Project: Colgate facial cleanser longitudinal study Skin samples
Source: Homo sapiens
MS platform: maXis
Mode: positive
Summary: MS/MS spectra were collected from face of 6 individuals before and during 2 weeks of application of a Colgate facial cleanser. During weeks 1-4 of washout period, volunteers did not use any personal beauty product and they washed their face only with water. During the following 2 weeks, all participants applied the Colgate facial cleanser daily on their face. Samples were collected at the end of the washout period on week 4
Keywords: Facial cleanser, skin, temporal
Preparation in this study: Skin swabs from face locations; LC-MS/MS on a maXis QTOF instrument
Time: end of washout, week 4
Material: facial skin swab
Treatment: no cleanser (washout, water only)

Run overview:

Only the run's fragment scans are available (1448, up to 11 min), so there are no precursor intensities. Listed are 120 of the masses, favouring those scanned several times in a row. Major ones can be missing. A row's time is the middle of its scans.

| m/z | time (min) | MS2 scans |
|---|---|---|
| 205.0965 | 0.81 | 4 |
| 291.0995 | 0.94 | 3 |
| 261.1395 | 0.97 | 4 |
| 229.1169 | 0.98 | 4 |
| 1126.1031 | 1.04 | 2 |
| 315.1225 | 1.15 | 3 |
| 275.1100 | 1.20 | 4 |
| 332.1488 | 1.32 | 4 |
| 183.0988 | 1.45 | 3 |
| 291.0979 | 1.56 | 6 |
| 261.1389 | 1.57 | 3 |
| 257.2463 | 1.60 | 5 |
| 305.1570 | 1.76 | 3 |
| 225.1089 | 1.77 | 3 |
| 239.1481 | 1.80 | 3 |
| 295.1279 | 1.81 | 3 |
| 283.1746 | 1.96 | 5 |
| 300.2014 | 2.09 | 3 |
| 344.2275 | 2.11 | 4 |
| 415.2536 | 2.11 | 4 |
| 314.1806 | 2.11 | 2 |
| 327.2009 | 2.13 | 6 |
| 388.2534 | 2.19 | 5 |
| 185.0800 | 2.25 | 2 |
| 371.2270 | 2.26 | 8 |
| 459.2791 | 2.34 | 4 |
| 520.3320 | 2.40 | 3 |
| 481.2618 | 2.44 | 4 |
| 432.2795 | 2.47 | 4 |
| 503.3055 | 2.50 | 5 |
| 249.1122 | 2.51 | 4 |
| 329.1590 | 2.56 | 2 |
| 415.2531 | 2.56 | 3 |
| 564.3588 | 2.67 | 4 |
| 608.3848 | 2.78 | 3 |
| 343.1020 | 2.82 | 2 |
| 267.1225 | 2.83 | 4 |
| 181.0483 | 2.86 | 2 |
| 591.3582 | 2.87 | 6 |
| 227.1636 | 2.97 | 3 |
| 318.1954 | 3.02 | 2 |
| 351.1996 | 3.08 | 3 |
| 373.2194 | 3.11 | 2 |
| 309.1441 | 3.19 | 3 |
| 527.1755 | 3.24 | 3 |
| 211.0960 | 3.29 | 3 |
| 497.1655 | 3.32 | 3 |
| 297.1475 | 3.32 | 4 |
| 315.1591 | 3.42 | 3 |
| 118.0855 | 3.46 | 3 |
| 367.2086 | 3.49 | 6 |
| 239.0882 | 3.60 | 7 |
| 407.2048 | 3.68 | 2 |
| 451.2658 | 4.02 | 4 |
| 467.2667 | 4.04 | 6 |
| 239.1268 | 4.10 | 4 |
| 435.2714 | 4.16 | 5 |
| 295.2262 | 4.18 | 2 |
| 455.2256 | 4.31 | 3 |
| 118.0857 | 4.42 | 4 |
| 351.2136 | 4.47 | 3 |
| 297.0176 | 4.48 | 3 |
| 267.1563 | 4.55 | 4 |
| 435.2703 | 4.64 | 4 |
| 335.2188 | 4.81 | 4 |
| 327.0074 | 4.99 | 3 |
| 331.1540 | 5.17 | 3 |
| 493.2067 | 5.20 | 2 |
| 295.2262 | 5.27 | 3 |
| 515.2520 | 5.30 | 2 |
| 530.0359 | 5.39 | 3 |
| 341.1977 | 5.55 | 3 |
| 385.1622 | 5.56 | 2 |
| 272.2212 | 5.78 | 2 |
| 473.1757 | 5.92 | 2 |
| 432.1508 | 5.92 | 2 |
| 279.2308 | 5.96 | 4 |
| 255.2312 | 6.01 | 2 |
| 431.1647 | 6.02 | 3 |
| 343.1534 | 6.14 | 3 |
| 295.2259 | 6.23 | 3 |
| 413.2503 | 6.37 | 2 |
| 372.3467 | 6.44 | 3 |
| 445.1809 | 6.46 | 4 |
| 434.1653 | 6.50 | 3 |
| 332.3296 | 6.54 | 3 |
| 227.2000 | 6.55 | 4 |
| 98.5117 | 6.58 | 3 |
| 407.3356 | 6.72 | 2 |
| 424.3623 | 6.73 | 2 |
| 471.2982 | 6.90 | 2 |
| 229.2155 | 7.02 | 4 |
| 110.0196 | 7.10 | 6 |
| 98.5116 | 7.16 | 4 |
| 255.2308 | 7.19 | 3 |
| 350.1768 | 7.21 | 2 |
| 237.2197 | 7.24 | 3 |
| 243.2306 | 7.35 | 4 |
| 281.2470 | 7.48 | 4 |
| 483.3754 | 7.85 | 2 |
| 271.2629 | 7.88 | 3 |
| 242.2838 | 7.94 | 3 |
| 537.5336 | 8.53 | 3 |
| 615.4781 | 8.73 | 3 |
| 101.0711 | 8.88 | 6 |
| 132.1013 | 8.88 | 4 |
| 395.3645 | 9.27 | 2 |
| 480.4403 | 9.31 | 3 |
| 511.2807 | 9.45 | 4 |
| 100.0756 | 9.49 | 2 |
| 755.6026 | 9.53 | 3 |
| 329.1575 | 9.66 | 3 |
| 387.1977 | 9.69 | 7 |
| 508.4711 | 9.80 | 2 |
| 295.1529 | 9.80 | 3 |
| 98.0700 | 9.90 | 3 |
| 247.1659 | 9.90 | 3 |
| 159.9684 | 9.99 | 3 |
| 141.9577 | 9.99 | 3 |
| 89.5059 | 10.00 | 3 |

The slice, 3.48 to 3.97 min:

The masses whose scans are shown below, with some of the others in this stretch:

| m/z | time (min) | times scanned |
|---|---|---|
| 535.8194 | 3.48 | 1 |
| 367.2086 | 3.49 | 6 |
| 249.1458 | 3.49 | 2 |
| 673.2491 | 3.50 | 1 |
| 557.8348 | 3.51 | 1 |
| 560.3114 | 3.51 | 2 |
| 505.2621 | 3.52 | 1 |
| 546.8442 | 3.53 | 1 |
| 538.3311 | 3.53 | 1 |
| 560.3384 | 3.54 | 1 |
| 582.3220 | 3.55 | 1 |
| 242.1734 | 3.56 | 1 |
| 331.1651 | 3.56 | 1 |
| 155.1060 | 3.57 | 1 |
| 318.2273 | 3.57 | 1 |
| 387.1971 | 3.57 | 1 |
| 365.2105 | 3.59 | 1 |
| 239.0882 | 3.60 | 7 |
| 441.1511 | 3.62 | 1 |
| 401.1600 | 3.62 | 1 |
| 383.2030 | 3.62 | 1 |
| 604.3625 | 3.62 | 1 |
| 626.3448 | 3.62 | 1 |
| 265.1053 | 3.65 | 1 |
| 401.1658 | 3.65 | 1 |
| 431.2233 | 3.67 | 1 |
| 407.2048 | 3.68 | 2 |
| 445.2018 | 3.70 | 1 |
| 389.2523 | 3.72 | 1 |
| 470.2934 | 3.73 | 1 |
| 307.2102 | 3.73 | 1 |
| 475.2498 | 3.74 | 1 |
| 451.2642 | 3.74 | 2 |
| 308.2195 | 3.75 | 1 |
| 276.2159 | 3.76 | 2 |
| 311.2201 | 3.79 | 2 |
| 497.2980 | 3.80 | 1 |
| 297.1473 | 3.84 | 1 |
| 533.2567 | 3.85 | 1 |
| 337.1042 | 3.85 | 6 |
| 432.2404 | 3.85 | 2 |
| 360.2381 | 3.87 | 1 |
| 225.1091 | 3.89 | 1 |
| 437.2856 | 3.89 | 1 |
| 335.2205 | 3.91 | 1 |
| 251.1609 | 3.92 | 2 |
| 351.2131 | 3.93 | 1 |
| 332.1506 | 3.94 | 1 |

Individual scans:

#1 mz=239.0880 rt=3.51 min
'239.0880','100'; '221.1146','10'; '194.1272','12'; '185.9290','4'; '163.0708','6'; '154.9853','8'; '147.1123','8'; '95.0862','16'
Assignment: Ion formula probably C10H16NaO5+. Another ion of the same compound would help confirm this.

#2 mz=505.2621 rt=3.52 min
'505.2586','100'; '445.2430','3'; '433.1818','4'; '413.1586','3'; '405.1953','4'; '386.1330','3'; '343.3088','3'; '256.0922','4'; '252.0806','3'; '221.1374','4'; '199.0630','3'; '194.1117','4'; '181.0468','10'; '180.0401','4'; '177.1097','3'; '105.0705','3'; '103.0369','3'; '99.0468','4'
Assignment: Precursor loses C2H4O2 to 445.2430. Low-mass fragments fit 105.0705 C8H9+. No confident formula. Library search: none.

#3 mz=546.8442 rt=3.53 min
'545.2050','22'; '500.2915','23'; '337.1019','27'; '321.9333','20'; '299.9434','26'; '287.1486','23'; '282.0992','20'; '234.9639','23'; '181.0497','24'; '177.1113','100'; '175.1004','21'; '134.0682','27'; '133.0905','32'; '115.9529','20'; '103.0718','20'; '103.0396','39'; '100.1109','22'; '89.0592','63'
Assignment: Low-mass fragments fit 100.1109 C6H14N+, 89.0592 C4H9O2+. No confident formula. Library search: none.

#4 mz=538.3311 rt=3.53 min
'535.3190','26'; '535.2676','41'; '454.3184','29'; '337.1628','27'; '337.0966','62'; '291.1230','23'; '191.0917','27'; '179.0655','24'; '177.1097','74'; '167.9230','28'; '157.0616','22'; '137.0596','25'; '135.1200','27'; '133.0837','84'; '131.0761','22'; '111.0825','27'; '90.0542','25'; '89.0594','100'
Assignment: Low-mass fragments fit 90.0542 C3H8NO2+, 89.0594 C4H9O2+. No confident formula. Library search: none.

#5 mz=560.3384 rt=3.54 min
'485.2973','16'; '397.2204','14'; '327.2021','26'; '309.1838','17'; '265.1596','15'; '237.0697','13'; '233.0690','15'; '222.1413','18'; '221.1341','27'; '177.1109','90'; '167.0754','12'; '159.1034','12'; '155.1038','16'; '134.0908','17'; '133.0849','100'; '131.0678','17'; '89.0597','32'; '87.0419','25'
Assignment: Low-mass fragments fit 89.0597 C4H9O2+. No confident formula. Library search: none.

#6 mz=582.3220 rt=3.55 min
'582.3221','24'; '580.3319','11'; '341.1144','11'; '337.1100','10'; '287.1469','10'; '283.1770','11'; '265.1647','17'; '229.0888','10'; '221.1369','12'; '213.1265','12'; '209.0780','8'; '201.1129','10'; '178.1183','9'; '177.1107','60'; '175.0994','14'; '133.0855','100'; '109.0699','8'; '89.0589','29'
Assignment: Ion formula probably C24H53ClNO12+. This spectrum alone may not be enough to confirm it.
Assigned peaks: 582.3221 C24H53ClNO12+ (precursor); 287.1469 C14H23O6+; 265.1647 C12H25O6+; 221.1369 C10H21O5+; 213.1265 C15H17O+; 201.1129 C10H17O4+; 177.1107 C8H17O4+; 133.0855 C6H13O3+; 89.0589 C4H9O2+
Possible structures for C24H49ClO12 [M+NH4]+ (probability): 0.30 OCCOCCOCCOCCOCCOCCOCCOCCOCCOCCOCCOCCCl; 0.70 something else

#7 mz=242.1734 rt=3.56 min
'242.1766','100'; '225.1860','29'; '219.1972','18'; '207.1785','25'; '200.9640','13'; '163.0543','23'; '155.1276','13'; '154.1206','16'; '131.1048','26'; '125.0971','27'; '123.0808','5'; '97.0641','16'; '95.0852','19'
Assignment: Ion formula probably C13H24NO3+. A better scan would help confirm this.

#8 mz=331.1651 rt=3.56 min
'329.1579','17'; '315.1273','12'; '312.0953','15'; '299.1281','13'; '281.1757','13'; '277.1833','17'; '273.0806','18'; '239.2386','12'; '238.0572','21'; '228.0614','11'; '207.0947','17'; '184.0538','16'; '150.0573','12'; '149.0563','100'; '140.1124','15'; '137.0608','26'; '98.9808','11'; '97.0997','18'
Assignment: Ion formula probably C18H23N2O4+. Much of the strong signal is not assigned to this ion.

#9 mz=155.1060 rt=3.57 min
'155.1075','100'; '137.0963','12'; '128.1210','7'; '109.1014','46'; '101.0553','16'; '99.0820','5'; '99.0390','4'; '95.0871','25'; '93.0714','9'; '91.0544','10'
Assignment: Likely formula C9H14O2 ([M+H]+, ion C9H15O2+). A better scan would help confirm this.
Assigned peaks: 155.1075 C9H15O2+ (precursor); 137.0963 C9H13O+ loss of H2O; 109.1014 C8H13+ loss of CH2O2; 91.0544 C7H7+

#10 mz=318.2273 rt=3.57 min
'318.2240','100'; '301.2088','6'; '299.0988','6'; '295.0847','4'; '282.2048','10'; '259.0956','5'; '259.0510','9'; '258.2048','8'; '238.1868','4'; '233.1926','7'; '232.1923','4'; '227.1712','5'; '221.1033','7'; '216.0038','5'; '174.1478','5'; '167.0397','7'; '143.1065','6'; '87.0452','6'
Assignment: Ion formula probably C16H32NO5+. A better scan would help confirm this.

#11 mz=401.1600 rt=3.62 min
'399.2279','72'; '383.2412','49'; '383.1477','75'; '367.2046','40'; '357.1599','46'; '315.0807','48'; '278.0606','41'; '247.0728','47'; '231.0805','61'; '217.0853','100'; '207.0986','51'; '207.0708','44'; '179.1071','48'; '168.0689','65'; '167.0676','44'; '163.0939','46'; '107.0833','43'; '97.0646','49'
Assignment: Composition C22H25O7+; not identified further. A better scan would help confirm this. Much of the strong signal is not assigned to this ion.

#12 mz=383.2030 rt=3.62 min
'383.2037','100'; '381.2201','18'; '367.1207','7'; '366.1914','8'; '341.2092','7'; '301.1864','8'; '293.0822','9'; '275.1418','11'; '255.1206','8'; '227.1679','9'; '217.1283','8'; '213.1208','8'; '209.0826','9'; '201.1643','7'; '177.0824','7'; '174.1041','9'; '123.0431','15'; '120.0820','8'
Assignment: No confident formula. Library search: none.

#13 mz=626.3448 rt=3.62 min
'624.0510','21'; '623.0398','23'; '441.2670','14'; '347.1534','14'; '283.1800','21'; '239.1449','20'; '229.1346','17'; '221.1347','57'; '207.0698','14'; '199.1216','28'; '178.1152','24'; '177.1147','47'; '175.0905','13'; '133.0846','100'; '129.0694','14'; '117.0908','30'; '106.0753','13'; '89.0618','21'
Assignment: Low-mass fragments fit 129.0694 C10H9+. No confident formula. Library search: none.

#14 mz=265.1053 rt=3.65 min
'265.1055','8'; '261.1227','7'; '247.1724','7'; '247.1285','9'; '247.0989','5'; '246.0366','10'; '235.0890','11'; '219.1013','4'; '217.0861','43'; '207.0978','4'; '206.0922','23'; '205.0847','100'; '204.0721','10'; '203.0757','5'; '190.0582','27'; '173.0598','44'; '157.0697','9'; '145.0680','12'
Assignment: Composition C14H17O5+; not identified further. A better scan would help confirm this.
Assigned peaks: 265.1055 C14H17O5+ (precursor); 217.0861 C13H13O3+ loss of CH4O2; 205.0847 C12H13O3+ loss of C2H4O2; 173.0598 C11H9O2+ loss of C3H8O3
Possible structures for C14H16O5 [M+H]+ (probability): 0.14 COC(=O)C1=C(O)CCc2c1ccc(OC)c2OC; 0.04 methyl 4-(3,4-dimethoxyphenyl)-5-oxopent-3-enoate, COC(=O)CC=C(C=O)c1ccc(OC)c(OC)c1; 0.03 2-(3,4-dimethoxyphenyl)-4-methoxy-2,3-dihydropyran-6-one, COC1=CC(=O)OC(c2ccc(OC)c(OC)c2)C1; 0.79 something else

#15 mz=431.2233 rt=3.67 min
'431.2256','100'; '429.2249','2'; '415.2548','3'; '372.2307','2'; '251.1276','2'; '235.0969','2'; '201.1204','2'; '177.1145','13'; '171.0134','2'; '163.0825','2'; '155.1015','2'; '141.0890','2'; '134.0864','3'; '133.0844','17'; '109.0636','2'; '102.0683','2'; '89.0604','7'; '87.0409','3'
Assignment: Composition C19H36NaO9+; not identified further. Another ion of the same compound would help confirm this.

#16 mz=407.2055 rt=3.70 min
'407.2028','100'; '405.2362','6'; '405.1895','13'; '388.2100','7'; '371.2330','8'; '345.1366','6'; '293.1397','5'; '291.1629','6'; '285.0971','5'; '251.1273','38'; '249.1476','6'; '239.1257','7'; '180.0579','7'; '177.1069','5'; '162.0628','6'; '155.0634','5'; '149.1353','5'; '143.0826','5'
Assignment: Ion formula probably C22H31O7+. A better scan would help confirm this.

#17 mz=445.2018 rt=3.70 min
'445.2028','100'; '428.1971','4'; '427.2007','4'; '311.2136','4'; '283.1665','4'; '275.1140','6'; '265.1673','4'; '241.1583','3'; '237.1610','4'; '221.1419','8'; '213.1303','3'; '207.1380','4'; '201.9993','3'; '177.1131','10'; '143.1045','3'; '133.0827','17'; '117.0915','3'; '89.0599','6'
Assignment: Low-mass fragments fit 117.0915 C6H13O2+, 89.0599 C4H9O2+. No confident formula. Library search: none.

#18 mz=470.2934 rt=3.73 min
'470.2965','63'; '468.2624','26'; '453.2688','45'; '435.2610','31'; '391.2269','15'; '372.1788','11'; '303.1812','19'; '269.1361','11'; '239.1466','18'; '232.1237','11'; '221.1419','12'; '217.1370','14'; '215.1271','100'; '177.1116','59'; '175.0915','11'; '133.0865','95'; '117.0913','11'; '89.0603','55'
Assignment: Precursor loses NH3 to 453.2688. Low-mass fragments fit 89.0603 C4H9O2+. No confident formula. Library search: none.

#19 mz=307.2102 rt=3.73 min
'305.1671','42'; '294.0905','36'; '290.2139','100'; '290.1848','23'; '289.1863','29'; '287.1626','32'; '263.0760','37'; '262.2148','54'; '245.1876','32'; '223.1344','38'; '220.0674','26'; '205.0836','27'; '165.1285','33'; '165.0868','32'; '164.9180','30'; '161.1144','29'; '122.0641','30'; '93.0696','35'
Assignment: Precursor loses NH3 to 290.1848. Low-mass fragments fit 93.0696 C7H9+. No confident formula. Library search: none.

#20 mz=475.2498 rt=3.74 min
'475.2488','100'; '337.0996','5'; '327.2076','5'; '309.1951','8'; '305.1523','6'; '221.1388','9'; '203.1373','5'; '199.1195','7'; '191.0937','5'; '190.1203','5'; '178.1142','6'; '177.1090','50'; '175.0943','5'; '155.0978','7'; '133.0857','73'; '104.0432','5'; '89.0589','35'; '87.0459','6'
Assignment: Likely formula C21H40O10 ([M+Na]+, ion C21H40NaO10+). Another ion of the same compound would help confirm this.
Assigned peaks: 475.2488 C21H40NaO10+ (precursor); 221.1388 C10H21O5+; 133.0857 C6H13O3+; 89.0589 C4H9O2+

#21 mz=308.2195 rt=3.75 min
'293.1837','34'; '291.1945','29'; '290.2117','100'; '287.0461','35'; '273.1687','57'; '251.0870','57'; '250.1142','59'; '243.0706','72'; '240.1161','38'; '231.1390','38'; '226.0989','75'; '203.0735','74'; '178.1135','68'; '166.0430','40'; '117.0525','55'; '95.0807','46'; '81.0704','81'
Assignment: Composition C18H30NO3+; not identified further. A better scan would help confirm this.

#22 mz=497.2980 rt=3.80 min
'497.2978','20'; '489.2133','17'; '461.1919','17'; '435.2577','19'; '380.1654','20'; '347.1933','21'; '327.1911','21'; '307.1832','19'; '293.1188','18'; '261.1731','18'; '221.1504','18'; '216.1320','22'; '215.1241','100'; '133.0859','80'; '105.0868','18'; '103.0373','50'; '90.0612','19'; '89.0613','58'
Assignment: Ion formula probably C23H45O11+. A better scan would help confirm this. Much of the strong signal is not assigned to this ion.

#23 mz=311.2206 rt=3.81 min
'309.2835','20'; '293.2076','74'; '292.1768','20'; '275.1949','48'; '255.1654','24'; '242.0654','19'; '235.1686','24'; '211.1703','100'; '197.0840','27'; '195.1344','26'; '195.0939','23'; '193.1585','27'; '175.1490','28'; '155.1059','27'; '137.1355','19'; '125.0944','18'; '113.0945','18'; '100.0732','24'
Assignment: Likely formula C18H30O4 ([M+H]+, ion C18H31O4+).

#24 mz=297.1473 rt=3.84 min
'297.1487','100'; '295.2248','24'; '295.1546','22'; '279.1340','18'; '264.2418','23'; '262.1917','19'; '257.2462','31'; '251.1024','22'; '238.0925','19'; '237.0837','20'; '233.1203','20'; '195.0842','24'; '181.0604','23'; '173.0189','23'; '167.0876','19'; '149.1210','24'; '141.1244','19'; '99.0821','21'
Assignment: Ion formula probably C19H21O3+. A better scan would help confirm this. Much of the strong signal is not assigned to this ion.

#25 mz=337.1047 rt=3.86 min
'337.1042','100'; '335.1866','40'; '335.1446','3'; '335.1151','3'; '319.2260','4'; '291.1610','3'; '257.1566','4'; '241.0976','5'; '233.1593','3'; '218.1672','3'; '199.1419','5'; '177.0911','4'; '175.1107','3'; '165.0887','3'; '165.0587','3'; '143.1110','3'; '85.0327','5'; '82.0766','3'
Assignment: Ion formula probably C18H18NaO5+. Another ion of the same compound would help confirm this.

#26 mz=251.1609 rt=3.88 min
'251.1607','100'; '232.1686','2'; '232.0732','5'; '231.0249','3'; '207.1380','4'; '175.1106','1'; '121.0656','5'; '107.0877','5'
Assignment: Ion formula probably C13H24NaO3+. A better scan would help confirm this.

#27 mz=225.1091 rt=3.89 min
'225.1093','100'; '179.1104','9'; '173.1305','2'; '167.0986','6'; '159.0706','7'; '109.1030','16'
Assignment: Ion formula probably C10H18NaO4+.

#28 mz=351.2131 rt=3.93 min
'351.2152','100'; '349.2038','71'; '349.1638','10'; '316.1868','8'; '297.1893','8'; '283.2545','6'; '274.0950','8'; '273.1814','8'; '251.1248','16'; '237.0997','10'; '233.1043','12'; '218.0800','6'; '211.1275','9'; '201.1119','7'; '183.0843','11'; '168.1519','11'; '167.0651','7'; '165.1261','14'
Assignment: Ion formula probably C20H31O5+. A better scan would help confirm this.

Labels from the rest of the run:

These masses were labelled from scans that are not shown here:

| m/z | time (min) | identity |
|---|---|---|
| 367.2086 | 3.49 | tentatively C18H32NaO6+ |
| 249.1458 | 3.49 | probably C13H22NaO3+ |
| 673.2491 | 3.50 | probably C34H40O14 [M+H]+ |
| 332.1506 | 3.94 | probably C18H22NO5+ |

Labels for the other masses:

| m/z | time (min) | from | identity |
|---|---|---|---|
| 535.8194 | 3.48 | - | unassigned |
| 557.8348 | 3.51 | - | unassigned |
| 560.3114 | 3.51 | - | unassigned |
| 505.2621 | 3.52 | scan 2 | unassigned |
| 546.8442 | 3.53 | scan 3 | unassigned |
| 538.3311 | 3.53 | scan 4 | unassigned |
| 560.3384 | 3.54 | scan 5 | unassigned |
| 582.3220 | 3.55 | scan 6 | tentatively C24H53ClNO12+ |
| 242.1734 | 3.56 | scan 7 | tentatively C13H24NO3+ |
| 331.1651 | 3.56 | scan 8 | tentatively C18H23N2O4+ (the spectrum may be mixed) |
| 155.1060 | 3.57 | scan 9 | probably C9H14O2 [M+H]+ |
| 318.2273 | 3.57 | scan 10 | tentatively C16H32NO5+ |
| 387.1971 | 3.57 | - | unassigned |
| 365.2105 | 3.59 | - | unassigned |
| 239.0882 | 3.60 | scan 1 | tentatively C10H16NaO5+ |
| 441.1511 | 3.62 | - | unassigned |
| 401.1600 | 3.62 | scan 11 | probably C22H25O7+ (the spectrum may be mixed) |
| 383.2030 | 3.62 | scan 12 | unassigned |
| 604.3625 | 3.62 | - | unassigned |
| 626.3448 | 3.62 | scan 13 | unassigned |
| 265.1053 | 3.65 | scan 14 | probably C14H17O5+ |
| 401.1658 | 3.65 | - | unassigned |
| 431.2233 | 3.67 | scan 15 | probably C19H36NaO9+ |
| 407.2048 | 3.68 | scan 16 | tentatively C22H31O7+ |
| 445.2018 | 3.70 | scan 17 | unassigned |
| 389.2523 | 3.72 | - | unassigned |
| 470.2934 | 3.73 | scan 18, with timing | probably [M+NH4]+ of the molecule that gives 475.2498 (C21H40O10) |
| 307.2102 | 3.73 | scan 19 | unassigned |
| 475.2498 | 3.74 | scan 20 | probably C21H40O10 [M+Na]+ |
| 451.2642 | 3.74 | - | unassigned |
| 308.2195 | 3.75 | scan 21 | probably C18H30NO3+ |
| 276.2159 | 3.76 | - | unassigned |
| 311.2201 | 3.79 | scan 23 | probably C18H30O4 [M+H]+ |
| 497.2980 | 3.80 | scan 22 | tentatively C23H45O11+ (the spectrum may be mixed) |
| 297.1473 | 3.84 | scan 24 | tentatively C19H21O3+ (the spectrum may be mixed) |
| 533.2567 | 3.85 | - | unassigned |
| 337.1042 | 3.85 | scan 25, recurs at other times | tentatively C18H18NaO5+ (perhaps background, or a peak's tail) |
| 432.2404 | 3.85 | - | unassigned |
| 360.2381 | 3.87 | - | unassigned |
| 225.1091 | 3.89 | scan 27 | tentatively C10H18NaO4+ |
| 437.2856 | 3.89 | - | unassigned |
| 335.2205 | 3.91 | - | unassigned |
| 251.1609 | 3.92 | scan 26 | tentatively C13H24NaO3+ |
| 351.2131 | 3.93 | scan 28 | tentatively C20H31O5+ |

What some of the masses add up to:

- At 3.74 min, 2 masses probably come from one molecule, C21H40O10: 475.2498 [M+Na]+ and 470.2934 [M+NH4]+.